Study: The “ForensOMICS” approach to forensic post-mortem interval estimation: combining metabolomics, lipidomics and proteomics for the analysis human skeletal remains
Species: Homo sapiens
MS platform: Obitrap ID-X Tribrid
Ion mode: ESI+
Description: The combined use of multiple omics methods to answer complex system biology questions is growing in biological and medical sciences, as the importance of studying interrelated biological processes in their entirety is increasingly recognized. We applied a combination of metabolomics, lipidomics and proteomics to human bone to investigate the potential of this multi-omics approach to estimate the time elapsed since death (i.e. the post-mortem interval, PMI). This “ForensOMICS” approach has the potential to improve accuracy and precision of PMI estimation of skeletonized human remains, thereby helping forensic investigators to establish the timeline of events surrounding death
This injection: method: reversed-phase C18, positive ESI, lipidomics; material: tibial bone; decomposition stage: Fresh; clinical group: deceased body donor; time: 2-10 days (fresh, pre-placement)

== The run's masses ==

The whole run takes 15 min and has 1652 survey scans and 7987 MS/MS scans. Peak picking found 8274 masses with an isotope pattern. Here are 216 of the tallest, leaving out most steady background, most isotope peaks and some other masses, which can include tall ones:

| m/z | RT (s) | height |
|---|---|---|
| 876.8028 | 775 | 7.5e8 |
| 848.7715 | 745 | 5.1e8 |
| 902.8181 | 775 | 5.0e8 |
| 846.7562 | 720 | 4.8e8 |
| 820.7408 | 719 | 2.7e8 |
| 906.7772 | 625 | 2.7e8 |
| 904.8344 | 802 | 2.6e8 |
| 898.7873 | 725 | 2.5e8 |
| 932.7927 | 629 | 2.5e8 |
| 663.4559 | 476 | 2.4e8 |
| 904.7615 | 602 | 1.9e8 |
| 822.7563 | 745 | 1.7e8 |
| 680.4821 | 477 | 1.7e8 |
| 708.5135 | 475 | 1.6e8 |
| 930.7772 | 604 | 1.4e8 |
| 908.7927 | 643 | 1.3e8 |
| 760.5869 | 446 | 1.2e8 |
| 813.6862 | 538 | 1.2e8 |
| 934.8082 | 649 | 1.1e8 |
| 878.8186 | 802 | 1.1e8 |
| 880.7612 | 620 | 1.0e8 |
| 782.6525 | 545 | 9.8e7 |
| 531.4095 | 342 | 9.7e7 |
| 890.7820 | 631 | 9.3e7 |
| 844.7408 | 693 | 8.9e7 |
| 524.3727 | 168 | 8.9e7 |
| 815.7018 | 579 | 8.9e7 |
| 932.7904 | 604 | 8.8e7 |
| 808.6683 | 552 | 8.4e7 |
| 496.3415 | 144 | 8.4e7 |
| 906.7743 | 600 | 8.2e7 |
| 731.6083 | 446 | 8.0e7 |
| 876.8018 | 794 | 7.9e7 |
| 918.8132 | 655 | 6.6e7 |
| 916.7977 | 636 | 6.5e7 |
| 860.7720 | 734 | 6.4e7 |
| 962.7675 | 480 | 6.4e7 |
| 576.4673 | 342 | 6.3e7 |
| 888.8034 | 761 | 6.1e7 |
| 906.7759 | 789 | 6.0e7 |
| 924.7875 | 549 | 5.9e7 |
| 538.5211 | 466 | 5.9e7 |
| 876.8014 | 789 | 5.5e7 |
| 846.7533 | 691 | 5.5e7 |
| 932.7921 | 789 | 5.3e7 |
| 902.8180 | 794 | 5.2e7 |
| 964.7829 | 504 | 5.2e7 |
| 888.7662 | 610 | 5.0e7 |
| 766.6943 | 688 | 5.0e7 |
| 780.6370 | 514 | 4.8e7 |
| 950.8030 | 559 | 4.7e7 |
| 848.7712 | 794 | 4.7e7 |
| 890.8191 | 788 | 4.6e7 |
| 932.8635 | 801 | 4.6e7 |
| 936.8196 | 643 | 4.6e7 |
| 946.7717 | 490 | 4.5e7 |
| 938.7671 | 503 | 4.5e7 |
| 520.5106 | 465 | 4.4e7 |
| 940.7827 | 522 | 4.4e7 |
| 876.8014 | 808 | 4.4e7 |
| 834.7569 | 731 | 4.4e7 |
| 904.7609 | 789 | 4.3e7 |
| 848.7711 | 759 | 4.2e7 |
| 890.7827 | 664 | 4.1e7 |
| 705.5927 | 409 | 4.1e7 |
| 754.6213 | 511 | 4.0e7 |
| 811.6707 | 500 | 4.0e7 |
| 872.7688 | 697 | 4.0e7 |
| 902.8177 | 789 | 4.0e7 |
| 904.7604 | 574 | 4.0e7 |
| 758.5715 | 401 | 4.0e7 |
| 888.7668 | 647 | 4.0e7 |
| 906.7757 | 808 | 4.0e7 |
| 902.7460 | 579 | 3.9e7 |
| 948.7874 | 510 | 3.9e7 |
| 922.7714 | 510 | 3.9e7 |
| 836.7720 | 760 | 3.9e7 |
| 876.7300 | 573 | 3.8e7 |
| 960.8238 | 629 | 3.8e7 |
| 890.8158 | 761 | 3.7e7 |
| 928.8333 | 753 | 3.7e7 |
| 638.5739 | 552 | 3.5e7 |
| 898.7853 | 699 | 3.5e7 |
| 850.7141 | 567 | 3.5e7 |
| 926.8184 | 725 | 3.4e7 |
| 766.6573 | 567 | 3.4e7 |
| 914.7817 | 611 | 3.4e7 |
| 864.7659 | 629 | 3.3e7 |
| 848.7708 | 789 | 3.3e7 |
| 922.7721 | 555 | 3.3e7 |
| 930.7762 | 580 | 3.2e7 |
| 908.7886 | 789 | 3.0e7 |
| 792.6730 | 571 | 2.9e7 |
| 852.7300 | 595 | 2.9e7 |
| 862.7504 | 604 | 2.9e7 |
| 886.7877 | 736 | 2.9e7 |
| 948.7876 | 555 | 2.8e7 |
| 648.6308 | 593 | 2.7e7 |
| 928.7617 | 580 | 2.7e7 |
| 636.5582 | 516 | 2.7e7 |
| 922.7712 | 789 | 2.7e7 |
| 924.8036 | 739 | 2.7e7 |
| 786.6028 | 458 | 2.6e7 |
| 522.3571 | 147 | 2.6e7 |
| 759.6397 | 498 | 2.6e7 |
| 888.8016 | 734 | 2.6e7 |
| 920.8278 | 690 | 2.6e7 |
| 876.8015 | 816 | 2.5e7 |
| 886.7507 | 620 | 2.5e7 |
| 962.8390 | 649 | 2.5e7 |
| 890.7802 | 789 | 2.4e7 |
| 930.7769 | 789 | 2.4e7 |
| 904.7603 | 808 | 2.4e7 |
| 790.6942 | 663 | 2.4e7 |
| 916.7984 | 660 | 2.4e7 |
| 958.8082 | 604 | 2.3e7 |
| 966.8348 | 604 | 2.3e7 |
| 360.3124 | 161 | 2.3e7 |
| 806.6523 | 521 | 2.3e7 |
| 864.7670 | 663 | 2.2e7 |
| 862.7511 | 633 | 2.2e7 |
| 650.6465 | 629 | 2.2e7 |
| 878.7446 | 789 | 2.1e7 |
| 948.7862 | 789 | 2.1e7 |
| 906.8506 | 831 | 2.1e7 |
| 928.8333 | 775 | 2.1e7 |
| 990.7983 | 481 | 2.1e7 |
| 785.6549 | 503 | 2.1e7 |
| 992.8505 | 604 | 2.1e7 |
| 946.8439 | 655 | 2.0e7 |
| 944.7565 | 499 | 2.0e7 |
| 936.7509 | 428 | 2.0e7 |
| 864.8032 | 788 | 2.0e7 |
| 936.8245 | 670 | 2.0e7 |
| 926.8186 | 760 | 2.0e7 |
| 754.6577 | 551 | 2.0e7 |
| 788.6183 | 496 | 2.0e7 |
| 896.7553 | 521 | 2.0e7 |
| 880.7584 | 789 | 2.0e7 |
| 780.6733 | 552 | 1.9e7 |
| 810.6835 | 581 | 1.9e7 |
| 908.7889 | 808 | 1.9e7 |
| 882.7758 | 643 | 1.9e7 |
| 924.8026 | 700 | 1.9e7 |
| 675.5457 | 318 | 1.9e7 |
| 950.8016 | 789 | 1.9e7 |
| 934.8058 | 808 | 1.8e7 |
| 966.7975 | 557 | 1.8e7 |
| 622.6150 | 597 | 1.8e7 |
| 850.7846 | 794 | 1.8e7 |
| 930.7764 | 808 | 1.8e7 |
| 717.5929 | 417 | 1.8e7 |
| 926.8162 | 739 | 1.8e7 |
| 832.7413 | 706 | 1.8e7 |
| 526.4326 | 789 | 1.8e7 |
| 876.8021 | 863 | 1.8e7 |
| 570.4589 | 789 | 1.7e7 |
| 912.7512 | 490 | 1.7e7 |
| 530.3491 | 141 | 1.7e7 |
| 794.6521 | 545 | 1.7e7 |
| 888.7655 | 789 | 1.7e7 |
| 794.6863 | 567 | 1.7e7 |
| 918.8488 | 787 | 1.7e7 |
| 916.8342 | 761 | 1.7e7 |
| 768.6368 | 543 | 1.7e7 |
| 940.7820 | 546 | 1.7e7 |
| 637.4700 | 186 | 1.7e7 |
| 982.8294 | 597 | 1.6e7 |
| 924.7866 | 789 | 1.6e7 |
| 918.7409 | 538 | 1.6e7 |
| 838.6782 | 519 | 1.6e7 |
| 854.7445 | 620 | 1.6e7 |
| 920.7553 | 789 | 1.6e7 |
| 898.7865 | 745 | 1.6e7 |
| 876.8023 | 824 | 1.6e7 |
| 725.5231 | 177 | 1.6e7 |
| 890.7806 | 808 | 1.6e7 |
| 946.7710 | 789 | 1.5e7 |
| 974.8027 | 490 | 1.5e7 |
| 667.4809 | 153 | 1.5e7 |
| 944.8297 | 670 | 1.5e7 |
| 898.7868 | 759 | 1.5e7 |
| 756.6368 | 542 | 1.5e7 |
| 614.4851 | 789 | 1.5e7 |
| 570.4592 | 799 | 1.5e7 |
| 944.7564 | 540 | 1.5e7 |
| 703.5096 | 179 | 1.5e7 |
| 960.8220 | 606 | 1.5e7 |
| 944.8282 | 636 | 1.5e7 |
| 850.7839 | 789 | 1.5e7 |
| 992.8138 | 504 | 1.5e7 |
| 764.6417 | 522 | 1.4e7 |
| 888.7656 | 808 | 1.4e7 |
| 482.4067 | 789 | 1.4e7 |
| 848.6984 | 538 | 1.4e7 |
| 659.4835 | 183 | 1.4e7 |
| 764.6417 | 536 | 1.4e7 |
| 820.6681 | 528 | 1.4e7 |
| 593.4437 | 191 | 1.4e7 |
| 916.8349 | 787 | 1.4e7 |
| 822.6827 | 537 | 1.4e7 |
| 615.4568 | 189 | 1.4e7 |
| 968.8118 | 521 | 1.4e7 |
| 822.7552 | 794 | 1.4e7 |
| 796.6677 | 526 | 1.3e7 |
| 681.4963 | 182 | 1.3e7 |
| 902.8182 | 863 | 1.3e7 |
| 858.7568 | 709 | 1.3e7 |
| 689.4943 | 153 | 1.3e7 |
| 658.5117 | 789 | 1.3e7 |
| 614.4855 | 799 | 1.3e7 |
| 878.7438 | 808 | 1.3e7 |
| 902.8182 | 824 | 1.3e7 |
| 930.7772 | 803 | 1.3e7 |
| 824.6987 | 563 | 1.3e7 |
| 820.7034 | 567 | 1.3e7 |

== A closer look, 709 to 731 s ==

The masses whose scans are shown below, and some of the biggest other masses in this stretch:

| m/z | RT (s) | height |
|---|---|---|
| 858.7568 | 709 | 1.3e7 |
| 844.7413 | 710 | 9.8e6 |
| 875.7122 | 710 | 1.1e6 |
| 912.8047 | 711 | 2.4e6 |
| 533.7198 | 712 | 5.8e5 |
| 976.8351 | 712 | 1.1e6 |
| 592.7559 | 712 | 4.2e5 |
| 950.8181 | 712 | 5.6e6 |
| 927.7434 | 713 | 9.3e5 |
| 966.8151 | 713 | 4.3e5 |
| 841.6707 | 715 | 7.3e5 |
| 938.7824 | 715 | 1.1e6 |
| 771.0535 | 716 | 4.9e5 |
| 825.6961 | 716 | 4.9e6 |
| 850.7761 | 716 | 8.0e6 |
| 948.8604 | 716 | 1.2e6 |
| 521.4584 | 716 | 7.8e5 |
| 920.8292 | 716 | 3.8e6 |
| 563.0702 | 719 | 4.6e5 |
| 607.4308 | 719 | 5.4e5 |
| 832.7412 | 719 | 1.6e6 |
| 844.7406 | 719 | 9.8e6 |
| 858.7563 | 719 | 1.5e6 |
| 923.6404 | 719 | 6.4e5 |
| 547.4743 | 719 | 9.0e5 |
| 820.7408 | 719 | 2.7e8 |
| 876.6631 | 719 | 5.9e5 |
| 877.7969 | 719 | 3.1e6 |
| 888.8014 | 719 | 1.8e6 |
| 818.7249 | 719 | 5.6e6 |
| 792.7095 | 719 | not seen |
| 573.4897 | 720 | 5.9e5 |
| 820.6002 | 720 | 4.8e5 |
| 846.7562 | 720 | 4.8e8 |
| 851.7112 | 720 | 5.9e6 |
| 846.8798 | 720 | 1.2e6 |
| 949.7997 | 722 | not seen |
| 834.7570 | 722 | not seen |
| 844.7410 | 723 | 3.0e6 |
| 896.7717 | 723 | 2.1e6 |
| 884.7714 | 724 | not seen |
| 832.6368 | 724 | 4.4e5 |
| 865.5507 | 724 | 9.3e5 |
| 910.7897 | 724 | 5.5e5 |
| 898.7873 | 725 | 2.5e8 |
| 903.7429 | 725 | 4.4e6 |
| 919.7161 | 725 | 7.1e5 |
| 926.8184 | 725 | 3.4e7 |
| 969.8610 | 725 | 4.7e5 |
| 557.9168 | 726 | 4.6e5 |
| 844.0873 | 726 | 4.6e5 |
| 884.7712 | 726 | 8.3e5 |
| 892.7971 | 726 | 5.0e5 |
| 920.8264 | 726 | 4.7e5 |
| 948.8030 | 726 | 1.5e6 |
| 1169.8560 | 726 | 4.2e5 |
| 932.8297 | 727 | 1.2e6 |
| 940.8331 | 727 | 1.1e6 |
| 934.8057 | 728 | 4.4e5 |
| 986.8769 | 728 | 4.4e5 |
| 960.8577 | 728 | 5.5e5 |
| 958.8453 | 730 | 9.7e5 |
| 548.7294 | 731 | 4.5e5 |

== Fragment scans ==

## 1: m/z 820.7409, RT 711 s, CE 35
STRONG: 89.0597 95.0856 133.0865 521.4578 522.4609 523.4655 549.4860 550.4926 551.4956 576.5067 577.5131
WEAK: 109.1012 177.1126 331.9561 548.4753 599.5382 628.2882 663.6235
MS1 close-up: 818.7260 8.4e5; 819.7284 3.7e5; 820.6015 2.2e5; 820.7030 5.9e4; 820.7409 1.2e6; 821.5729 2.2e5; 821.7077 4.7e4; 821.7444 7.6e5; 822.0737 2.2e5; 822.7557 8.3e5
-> Composition C51H98NO6+; not identified further.

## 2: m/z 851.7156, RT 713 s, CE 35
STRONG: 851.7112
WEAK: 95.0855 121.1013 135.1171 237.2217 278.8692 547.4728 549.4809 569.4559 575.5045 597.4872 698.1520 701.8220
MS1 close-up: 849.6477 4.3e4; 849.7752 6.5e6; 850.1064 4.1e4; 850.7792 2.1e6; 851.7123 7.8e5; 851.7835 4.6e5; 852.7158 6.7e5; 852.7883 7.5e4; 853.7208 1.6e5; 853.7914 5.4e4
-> Ion C53H96NaO6+, likely [M+Na]+ of C53H96O6; structure open. Likely class: Glycerolipids.
Annotated peaks: m/z 95.0855 C7H11+ | m/z 237.2217 C16H29O+ | m/z 547.4728 C35H63O4+ | m/z 575.5045 C37H67O4+ | m/z 851.7112 C53H96NaO6+ precursor

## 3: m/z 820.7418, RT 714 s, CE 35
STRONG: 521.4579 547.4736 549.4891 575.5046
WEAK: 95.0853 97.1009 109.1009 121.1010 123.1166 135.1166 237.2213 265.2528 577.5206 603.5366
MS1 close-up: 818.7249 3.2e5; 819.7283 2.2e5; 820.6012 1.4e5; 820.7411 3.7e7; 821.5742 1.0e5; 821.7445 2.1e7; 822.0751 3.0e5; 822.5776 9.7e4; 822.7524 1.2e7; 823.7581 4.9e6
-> [M+NH4]+ of TG 48:2, C51H94O6 (rule-based lipid annotation).
Annotated peaks: m/z 95.0853 C7H11+ | m/z 97.1009 C7H13+ | m/z 109.1009 C8H13+ | m/z 237.2213 C16H29O+ | m/z 265.2528 C18H33O+ | m/z 521.4579 C33H61O4+ | m/z 547.4736 C35H63O4+ | m/z 549.4891 C35H65O4+ | m/z 575.5046 C37H67O4+ | m/z 577.5206 C37H69O4+ | m/z 603.5366 C39H71O4+

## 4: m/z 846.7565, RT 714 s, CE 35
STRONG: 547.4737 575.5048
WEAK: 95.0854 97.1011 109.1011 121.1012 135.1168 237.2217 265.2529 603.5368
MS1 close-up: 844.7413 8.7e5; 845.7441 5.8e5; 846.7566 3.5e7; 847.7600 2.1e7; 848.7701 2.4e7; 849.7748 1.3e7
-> Comes out with scan 2, and the two masses fit one molecule, C53H96O6, as [M+Na]+ there and [M+NH4]+ here. Level 3: TG 50:3 | C53H96O6 | [M+NH4]+. Only the total of carbons and double bonds is known.
Annotated peaks: m/z 95.0854 C7H11+ | m/z 237.2217 C16H29O+ | m/z 547.4737 C35H63O4+ | m/z 575.5048 C37H67O4+ | m/z 603.5368 C39H71O4+

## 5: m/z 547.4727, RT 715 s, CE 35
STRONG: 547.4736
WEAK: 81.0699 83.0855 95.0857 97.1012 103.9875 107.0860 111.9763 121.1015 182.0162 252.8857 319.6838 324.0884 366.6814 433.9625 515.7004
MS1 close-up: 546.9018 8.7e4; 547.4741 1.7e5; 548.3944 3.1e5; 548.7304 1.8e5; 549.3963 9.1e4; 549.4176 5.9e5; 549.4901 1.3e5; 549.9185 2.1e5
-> Comes out with scan 3, which has this ion among its fragments, so it may be a piece formed before the scan. Without that clue: Ion C35H63O4+, likely [M+H-H2O]+ of C35H64O5; structure open.

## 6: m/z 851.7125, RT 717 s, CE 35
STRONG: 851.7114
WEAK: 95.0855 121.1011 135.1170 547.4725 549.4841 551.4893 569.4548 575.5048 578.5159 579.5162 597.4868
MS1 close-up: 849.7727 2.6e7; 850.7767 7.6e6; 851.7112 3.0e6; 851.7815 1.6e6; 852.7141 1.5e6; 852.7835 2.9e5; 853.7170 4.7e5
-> Elutes with scan 4, and the two masses fit one molecule, C53H96O6, as [M+NH4]+ there and [M+Na]+ here. So this ion is probably C53H96NaO6+.
Annotated peaks: m/z 95.0855 C7H11+ | m/z 549.4841 C33H66NaO4+ | m/z 575.5048 C37H67O4+ | m/z 579.5162 C40H67O2+ | m/z 851.7114 C53H96NaO6+ precursor

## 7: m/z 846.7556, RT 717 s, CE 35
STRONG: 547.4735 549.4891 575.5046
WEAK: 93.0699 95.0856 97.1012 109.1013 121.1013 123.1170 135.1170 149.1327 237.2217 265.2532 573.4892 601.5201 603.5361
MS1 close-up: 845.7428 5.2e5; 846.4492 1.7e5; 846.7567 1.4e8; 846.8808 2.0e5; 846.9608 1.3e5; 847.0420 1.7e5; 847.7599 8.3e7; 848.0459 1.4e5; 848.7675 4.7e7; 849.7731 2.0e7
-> Appears at about the same time as scan 2, and the two masses fit one molecule, C53H96O6, as [M+Na]+ there and [M+NH4]+ here. Level 3: TG 50:3 | C53H96O6 | [M+NH4]+. Sum composition; the individual chains are not resolved.
Annotated peaks: m/z 95.0856 C7H11+ | m/z 109.1013 C8H13+ | m/z 237.2217 C16H29O+ | m/z 265.2532 C18H33O+ | m/z 547.4735 C35H63O4+ | m/z 549.4891 C35H65O4+ | m/z 573.4892 C37H65O4+ | m/z 575.5046 C37H67O4+ | m/z 601.5201 C39H69O4+ | m/z 603.5361 C39H71O4+

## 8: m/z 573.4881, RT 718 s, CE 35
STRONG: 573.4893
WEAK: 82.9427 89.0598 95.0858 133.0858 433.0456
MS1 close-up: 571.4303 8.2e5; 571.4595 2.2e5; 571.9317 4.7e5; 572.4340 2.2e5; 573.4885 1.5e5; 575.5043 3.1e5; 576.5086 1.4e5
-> Elutes with scan 7, whose fragments include this mass, so it may be a piece broken off in the ion source. From this scan alone: Tentative composition C37H65O4+. A better scan would help confirm this.
Annotated peaks: m/z 95.0858 C7H11+ | m/z 573.4893 C37H65O4+ precursor

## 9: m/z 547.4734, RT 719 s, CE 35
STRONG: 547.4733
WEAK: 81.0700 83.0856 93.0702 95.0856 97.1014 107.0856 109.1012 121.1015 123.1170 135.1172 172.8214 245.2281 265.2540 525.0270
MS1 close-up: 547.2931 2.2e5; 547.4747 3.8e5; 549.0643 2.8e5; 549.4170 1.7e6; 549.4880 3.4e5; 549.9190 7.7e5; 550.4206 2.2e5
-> Appears at about the same time as scan 3, which has this ion among its fragments, so it may be a piece broken off in the ion source. Going by this scan only: Tentative composition C35H63O4+.
Annotated peaks: m/z 81.0700 C6H9+ | m/z 83.0856 C6H11+ | m/z 93.0702 C7H9+ | m/z 95.0856 C7H11+ | m/z 97.1014 C7H13+ | m/z 107.0856 C8H11+ | m/z 109.1012 C8H13+ | m/z 123.1170 C9H15+ | m/z 265.2540 C18H33O+ | m/z 547.4733 C35H63O4+ precursor

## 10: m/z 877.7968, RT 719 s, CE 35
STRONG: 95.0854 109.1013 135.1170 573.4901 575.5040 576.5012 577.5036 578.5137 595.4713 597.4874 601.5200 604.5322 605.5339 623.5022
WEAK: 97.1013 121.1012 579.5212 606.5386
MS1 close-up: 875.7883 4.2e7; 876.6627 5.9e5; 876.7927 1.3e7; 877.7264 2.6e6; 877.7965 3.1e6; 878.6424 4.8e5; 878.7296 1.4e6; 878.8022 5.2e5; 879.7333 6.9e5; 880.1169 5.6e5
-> Tentative composition C54H105N2O6+. This ion alone may not settle the call.
Annotated peaks: m/z 95.0854 C7H11+ | m/z 97.1013 C7H13+ | m/z 109.1013 C8H13+ | m/z 575.5040 C37H67O4+ | m/z 576.5012 C36H66NO4+ | m/z 578.5137 C36H68NO4+ | m/z 604.5322 C38H70NO4+ | m/z 623.5022 C36H67N2O6+

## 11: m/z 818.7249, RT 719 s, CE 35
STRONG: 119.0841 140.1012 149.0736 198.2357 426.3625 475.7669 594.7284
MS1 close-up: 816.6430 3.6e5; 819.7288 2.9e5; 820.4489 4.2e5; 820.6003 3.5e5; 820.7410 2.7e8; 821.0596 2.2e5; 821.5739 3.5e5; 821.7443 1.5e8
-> Tentative composition C51H96NO6+. Some main peaks are unassigned, so the spectrum may be mixed.

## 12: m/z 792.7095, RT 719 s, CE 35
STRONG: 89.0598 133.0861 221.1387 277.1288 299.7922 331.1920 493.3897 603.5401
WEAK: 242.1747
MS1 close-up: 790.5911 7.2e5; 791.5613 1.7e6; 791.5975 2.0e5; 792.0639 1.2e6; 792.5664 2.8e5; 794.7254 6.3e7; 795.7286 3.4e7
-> Tentative composition C49H94NO6+.
Annotated peaks: m/z 242.1747 C13H24NO3+ | m/z 331.1920 C20H27O4+ | m/z 493.3897 C30H53O5+

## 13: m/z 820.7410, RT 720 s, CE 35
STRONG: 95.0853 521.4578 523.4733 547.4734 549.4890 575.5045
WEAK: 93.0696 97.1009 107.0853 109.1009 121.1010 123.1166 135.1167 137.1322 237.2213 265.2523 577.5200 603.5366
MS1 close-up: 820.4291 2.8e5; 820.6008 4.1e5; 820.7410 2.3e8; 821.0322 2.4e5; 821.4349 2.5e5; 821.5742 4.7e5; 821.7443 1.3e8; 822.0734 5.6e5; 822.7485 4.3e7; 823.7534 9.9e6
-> Lipid: TG 48:2 (C51H94O6, [M+NH4]+).
Annotated peaks: m/z 93.0696 C7H9+ | m/z 95.0853 C7H11+ | m/z 97.1009 C7H13+ | m/z 107.0853 C8H11+ | m/z 109.1009 C8H13+ | m/z 123.1166 C9H15+ | m/z 137.1322 C10H17+ | m/z 237.2213 C16H29O+ | m/z 265.2523 C18H33O+ | m/z 521.4578 C33H61O4+ | m/z 523.4733 C33H63O4+ | m/z 547.4734 C35H63O4+ | m/z 549.4890 C35H65O4+ | m/z 575.5045 C37H67O4+ | m/z 577.5200 C37H69O4+ | m/z 603.5366 C39H71O4+

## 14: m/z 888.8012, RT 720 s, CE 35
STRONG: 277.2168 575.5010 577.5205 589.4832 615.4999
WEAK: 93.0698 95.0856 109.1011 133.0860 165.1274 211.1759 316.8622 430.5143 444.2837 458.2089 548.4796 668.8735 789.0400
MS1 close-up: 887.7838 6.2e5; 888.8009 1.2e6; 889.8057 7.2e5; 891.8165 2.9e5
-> Tentative composition C56H106NO6+.
Annotated peaks: m/z 93.0698 C7H9+ | m/z 95.0856 C7H11+ | m/z 109.1011 C8H13+ | m/z 165.1274 C11H17O+ | m/z 277.2168 C18H29O2+ | m/z 548.4796 C35H64O4+• | m/z 577.5205 C37H69O4+ | m/z 589.4832 C37H65O5+

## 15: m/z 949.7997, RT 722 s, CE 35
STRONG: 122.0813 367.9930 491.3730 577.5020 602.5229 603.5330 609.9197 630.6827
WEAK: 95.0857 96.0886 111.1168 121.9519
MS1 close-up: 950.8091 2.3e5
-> By mass alone: 122.0813 C4H12NO3+, 111.1168 C8H15+, 95.0857 C7H11+.

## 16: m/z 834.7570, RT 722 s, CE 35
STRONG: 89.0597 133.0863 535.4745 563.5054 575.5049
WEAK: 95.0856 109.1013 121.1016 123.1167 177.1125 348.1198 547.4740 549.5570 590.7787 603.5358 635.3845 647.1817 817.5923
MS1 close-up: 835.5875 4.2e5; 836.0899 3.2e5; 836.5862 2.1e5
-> triacylglycerol; TG 49:2; C52H96O6; [M+NH4]+.
Annotated peaks: m/z 95.0856 C7H11+ | m/z 109.1013 C8H13+ | m/z 123.1167 C9H15+ | m/z 535.4745 C34H63O4+ | m/z 547.4740 C35H63O4+ | m/z 563.5054 C36H67O4+ | m/z 575.5049 C37H67O4+ | m/z 603.5358 C39H71O4+

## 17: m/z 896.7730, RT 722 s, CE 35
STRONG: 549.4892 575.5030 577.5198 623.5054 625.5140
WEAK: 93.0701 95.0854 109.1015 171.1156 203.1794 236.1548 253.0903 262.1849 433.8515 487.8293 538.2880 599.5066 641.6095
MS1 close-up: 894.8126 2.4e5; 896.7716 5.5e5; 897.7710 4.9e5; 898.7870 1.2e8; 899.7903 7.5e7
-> Level 3: TG 54:6 | C57H98O6 | [M+NH4]+. Sum composition; the individual chains are not resolved.
Annotated peaks: m/z 93.0701 C7H9+ | m/z 95.0854 C7H11+ | m/z 109.1015 C8H13+ | m/z 203.1794 C15H23+ | m/z 549.4892 C35H65O4+ | m/z 575.5030 C37H67O4+ | m/z 577.5198 C37H69O4+ | m/z 599.5066 C39H67O4+ | m/z 623.5054 C41H67O4+ | m/z 641.6095 C40H81O5+

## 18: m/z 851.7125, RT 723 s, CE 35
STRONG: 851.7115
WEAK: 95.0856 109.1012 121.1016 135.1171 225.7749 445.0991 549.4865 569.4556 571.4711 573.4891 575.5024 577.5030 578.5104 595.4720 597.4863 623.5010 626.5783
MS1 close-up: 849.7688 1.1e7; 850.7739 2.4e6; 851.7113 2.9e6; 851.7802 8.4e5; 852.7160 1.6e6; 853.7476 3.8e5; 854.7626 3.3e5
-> Comes out with scan 4, and together they fit one molecule, C53H96O6, as [M+NH4]+ there and [M+Na]+ here. So this ion is probably C53H96NaO6+.
Annotated peaks: m/z 95.0856 C7H11+ | m/z 109.1012 C8H13+ | m/z 573.4891 C37H65O4+ | m/z 595.4720 C37H64NaO4+ | m/z 623.5010 C39H68NaO4+ | m/z 851.7115 C53H96NaO6+ precursor

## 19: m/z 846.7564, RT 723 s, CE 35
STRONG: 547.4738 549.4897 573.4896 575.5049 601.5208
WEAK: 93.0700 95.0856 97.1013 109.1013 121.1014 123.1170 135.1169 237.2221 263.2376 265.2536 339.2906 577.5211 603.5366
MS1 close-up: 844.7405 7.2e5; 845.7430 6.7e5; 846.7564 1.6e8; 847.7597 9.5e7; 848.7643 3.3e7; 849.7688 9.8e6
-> Elutes with scan 2, and the two masses fit one molecule, C53H96O6, as [M+Na]+ there and [M+NH4]+ here. triacylglycerol; TG 50:3; C53H96O6; [M+NH4]+.
Annotated peaks: m/z 95.0856 C7H11+ | m/z 109.1013 C8H13+ | m/z 123.1170 C9H15+ | m/z 237.2221 C16H29O+ | m/z 263.2376 C18H31O+ | m/z 265.2536 C18H33O+ | m/z 547.4738 C35H63O4+ | m/z 549.4897 C35H65O4+ | m/z 573.4896 C37H65O4+ | m/z 575.5049 C37H67O4+ | m/z 577.5211 C37H69O4+ | m/z 601.5208 C39H69O4+ | m/z 603.5366 C39H71O4+

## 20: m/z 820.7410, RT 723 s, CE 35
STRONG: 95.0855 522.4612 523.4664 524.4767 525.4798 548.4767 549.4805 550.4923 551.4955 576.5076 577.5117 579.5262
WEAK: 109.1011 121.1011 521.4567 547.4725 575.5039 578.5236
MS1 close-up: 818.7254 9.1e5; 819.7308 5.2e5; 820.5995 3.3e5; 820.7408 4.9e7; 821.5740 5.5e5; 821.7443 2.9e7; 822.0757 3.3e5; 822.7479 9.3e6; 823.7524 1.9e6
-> Composition C51H98NO6+; not identified further.

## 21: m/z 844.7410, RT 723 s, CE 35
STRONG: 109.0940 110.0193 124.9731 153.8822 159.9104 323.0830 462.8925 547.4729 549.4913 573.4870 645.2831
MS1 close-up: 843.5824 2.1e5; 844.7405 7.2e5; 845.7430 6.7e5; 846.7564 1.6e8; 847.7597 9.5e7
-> [M+NH4]+ of TG 50:4, C53H94O6 (rule-based lipid annotation).
Annotated peaks: m/z 547.4729 C35H63O4+ | m/z 573.4870 C37H65O4+

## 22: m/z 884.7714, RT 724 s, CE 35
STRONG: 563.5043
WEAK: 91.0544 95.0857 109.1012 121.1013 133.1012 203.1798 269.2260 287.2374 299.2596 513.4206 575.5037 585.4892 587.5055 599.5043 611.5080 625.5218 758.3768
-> triacylglycerol; TG 53:5; C56H98O6; [M+NH4]+.
Annotated peaks: m/z 91.0544 C7H7+ | m/z 95.0857 C7H11+ | m/z 109.1012 C8H13+ | m/z 133.1012 C10H13+ | m/z 203.1798 C15H23+ | m/z 269.2260 C20H29+ | m/z 287.2374 C20H31O+ | m/z 299.2596 C18H35O3+ | m/z 563.5043 C36H67O4+ | m/z 575.5037 C37H67O4+ | m/z 585.4892 C38H65O4+ | m/z 587.5055 C38H67O4+ | m/z 599.5043 C39H67O4+ | m/z 625.5218 C41H69O4+

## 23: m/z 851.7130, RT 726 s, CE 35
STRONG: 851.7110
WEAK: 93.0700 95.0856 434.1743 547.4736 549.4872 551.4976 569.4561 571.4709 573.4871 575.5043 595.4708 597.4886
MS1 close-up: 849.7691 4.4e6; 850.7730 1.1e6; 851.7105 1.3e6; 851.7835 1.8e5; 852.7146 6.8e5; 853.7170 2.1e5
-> Appears at about the same time as scan 4, and the two masses fit one molecule, C53H96O6, as [M+NH4]+ there and [M+Na]+ here. The ion is then C53H96NaO6+.
Annotated peaks: m/z 93.0700 C7H9+ | m/z 95.0856 C7H11+ | m/z 547.4736 C35H63O4+ | m/z 575.5043 C37H67O4+ | m/z 595.4708 C37H64NaO4+ | m/z 597.4886 C39H65O4+ | m/z 851.7110 C53H96NaO6+ precursor

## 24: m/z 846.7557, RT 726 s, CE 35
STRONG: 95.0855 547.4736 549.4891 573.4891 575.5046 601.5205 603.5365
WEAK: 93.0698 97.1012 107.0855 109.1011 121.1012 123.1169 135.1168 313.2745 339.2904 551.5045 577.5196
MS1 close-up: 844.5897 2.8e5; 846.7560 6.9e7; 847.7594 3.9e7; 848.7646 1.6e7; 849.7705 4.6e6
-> This mass peaks at the same time as that of scan 2, and the two masses fit one molecule, C53H96O6, as [M+Na]+ there and [M+NH4]+ here. Lipid: TG 50:3 (C53H96O6, [M+NH4]+).
Annotated peaks: m/z 93.0698 C7H9+ | m/z 95.0855 C7H11+ | m/z 97.1012 C7H13+ | m/z 107.0855 C8H11+ | m/z 109.1011 C8H13+ | m/z 123.1169 C9H15+ | m/z 313.2745 C19H37O3+ | m/z 339.2904 C21H39O3+ | m/z 547.4736 C35H63O4+ | m/z 549.4891 C35H65O4+ | m/z 551.5045 C35H67O4+ | m/z 573.4891 C37H65O4+ | m/z 575.5046 C37H67O4+ | m/z 577.5196 C37H69O4+ | m/z 601.5205 C39H69O4+ | m/z 603.5365 C39H71O4+

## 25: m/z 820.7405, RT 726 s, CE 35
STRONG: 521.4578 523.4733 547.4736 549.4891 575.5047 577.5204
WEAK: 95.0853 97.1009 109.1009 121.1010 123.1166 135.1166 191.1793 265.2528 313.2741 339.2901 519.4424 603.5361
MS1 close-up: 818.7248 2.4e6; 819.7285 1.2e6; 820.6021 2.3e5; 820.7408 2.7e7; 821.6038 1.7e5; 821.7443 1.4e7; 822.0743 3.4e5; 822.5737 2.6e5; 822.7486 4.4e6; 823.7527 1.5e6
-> Level 3: TG 48:2 | C51H94O6 | [M+NH4]+. Sum composition; the individual chains are not resolved.
Annotated peaks: m/z 95.0853 C7H11+ | m/z 97.1009 C7H13+ | m/z 109.1009 C8H13+ | m/z 123.1166 C9H15+ | m/z 191.1793 C14H23+ | m/z 265.2528 C18H33O+ | m/z 313.2741 C19H37O3+ | m/z 339.2901 C21H39O3+ | m/z 519.4424 C33H59O4+ | m/z 521.4578 C33H61O4+ | m/z 523.4733 C33H63O4+ | m/z 547.4736 C35H63O4+ | m/z 549.4891 C35H65O4+ | m/z 575.5047 C37H67O4+ | m/z 577.5204 C37H69O4+ | m/z 603.5361 C39H71O4+

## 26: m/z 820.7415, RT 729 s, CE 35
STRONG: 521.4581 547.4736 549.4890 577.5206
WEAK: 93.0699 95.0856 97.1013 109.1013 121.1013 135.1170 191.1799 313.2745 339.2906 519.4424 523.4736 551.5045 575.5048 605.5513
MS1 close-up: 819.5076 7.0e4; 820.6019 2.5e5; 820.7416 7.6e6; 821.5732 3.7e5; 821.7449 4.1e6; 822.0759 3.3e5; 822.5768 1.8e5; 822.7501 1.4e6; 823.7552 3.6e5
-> Lipid: TG 48:2 (C51H94O6, [M+NH4]+). Only the total of carbons and double bonds is known.
Annotated peaks: m/z 93.0699 C7H9+ | m/z 95.0856 C7H11+ | m/z 97.1013 C7H13+ | m/z 109.1013 C8H13+ | m/z 191.1799 C14H23+ | m/z 313.2745 C19H37O3+ | m/z 339.2906 C21H39O3+ | m/z 519.4424 C33H59O4+ | m/z 521.4581 C33H61O4+ | m/z 523.4736 C33H63O4+ | m/z 547.4736 C35H63O4+ | m/z 549.4890 C35H65O4+ | m/z 551.5045 C35H67O4+ | m/z 575.5048 C37H67O4+ | m/z 577.5206 C37H69O4+ | m/z 605.5513 C39H73O4+

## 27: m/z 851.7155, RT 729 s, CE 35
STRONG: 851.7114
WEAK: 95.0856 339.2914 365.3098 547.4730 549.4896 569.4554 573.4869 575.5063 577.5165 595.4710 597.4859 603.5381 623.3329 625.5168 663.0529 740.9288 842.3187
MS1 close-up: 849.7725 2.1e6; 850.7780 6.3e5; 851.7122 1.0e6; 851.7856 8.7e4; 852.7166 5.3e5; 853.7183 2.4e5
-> This mass peaks at the same time as that of scan 4, and together they fit one molecule, C53H96O6, as [M+NH4]+ there and [M+Na]+ here. The ion is then C53H96NaO6+.
Annotated peaks: m/z 95.0856 C7H11+ | m/z 547.4730 C35H63O4+ | m/z 549.4896 C35H65O4+ | m/z 575.5063 C37H67O4+ | m/z 577.5165 C35H70NaO4+ | m/z 595.4710 C37H64NaO4+ | m/z 851.7114 C53H96NaO6+ precursor

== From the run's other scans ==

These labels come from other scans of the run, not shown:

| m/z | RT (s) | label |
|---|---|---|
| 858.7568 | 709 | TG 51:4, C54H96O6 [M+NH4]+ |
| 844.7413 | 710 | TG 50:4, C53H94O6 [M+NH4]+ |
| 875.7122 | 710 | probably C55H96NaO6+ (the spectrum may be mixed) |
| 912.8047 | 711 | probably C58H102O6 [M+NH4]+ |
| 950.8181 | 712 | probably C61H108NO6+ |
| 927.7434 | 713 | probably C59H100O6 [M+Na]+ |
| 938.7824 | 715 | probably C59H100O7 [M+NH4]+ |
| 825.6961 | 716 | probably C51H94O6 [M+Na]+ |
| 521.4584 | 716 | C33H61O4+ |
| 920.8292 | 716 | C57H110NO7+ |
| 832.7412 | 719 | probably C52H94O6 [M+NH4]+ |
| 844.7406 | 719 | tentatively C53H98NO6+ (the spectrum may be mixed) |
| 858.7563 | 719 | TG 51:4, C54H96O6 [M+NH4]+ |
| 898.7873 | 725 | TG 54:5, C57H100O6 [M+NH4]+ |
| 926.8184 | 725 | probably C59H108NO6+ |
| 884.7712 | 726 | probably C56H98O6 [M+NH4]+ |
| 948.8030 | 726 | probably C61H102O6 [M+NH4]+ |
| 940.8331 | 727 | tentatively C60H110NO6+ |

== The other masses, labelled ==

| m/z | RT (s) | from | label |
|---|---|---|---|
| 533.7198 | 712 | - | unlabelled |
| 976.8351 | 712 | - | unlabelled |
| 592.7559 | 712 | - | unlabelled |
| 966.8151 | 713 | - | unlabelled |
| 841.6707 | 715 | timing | probably [M+K]+ of the molecule that gives 825.6961 (C51H94O6) |
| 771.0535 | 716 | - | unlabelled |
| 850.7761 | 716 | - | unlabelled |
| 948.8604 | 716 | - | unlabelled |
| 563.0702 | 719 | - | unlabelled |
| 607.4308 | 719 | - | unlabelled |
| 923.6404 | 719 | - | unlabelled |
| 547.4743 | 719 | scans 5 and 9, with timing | C35H63O4+, probably an in-source fragment of the molecule that gives 846.7562 (TG 50:3) |
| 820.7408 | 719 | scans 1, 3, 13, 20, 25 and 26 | TG 48:2, C51H94O6 [M+NH4]+ |
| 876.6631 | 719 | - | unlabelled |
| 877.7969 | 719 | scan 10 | tentatively C54H105N2O6+ |
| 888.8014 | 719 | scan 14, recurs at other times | tentatively C56H106NO6+ (perhaps background, or a peak's tail) |
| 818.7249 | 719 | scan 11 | tentatively C51H96NO6+ (the spectrum may be mixed) |
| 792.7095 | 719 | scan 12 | tentatively C49H94NO6+ (not in the survey scan, so doubtful) |
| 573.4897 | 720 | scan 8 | tentatively C37H65O4+ |
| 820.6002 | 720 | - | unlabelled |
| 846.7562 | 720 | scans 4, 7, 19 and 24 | TG 50:3, C53H96O6 [M+NH4]+ |
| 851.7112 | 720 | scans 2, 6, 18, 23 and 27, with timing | probably [M+Na]+ of the molecule that gives 846.7562 (TG 50:3) |
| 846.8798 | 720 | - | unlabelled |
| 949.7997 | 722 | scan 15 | unlabelled |
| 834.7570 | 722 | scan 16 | TG 49:2, C52H96O6 [M+NH4]+ (not in the survey scan, so doubtful) |
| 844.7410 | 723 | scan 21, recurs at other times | TG 50:4, C53H94O6 [M+NH4]+ (perhaps background, or a peak's tail) |
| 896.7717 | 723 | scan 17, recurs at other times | TG 54:6, C57H98O6 [M+NH4]+ (perhaps background, or a peak's tail) |
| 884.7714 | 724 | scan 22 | TG 53:5, C56H98O6 [M+NH4]+ (not in the survey scan, so doubtful) |
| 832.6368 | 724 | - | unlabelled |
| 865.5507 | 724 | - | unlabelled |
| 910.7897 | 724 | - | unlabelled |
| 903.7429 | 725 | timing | probably [M+Na]+ of the molecule that gives 898.7873 (TG 54:5) |
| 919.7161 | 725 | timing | probably [M+K]+ of the molecule that gives 898.7873 (TG 54:5) |
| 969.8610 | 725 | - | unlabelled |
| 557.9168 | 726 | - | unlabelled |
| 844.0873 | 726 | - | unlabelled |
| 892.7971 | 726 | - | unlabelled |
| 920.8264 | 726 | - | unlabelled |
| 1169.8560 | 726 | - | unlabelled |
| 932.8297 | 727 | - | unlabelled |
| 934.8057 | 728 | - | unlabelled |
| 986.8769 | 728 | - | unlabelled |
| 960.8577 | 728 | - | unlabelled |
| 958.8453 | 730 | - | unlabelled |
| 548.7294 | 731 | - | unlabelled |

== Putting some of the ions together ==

- At 716 s, 2 masses probably come from one molecule, C51H94O6: 825.6961 [M+Na]+ and 841.6707 [M+K]+.
- At 720 s, 3 masses probably come from one molecule, TG 50:3 (C53H96O6): 846.7562 [M+NH4]+, 851.7112 [M+Na]+ and 547.4743 fragment.
- At 725 s, 3 masses probably come from one molecule, TG 54:5 (C57H100O6): 898.7873 [M+NH4]+, 903.7429 [M+Na]+ and 919.7161 [M+K]+.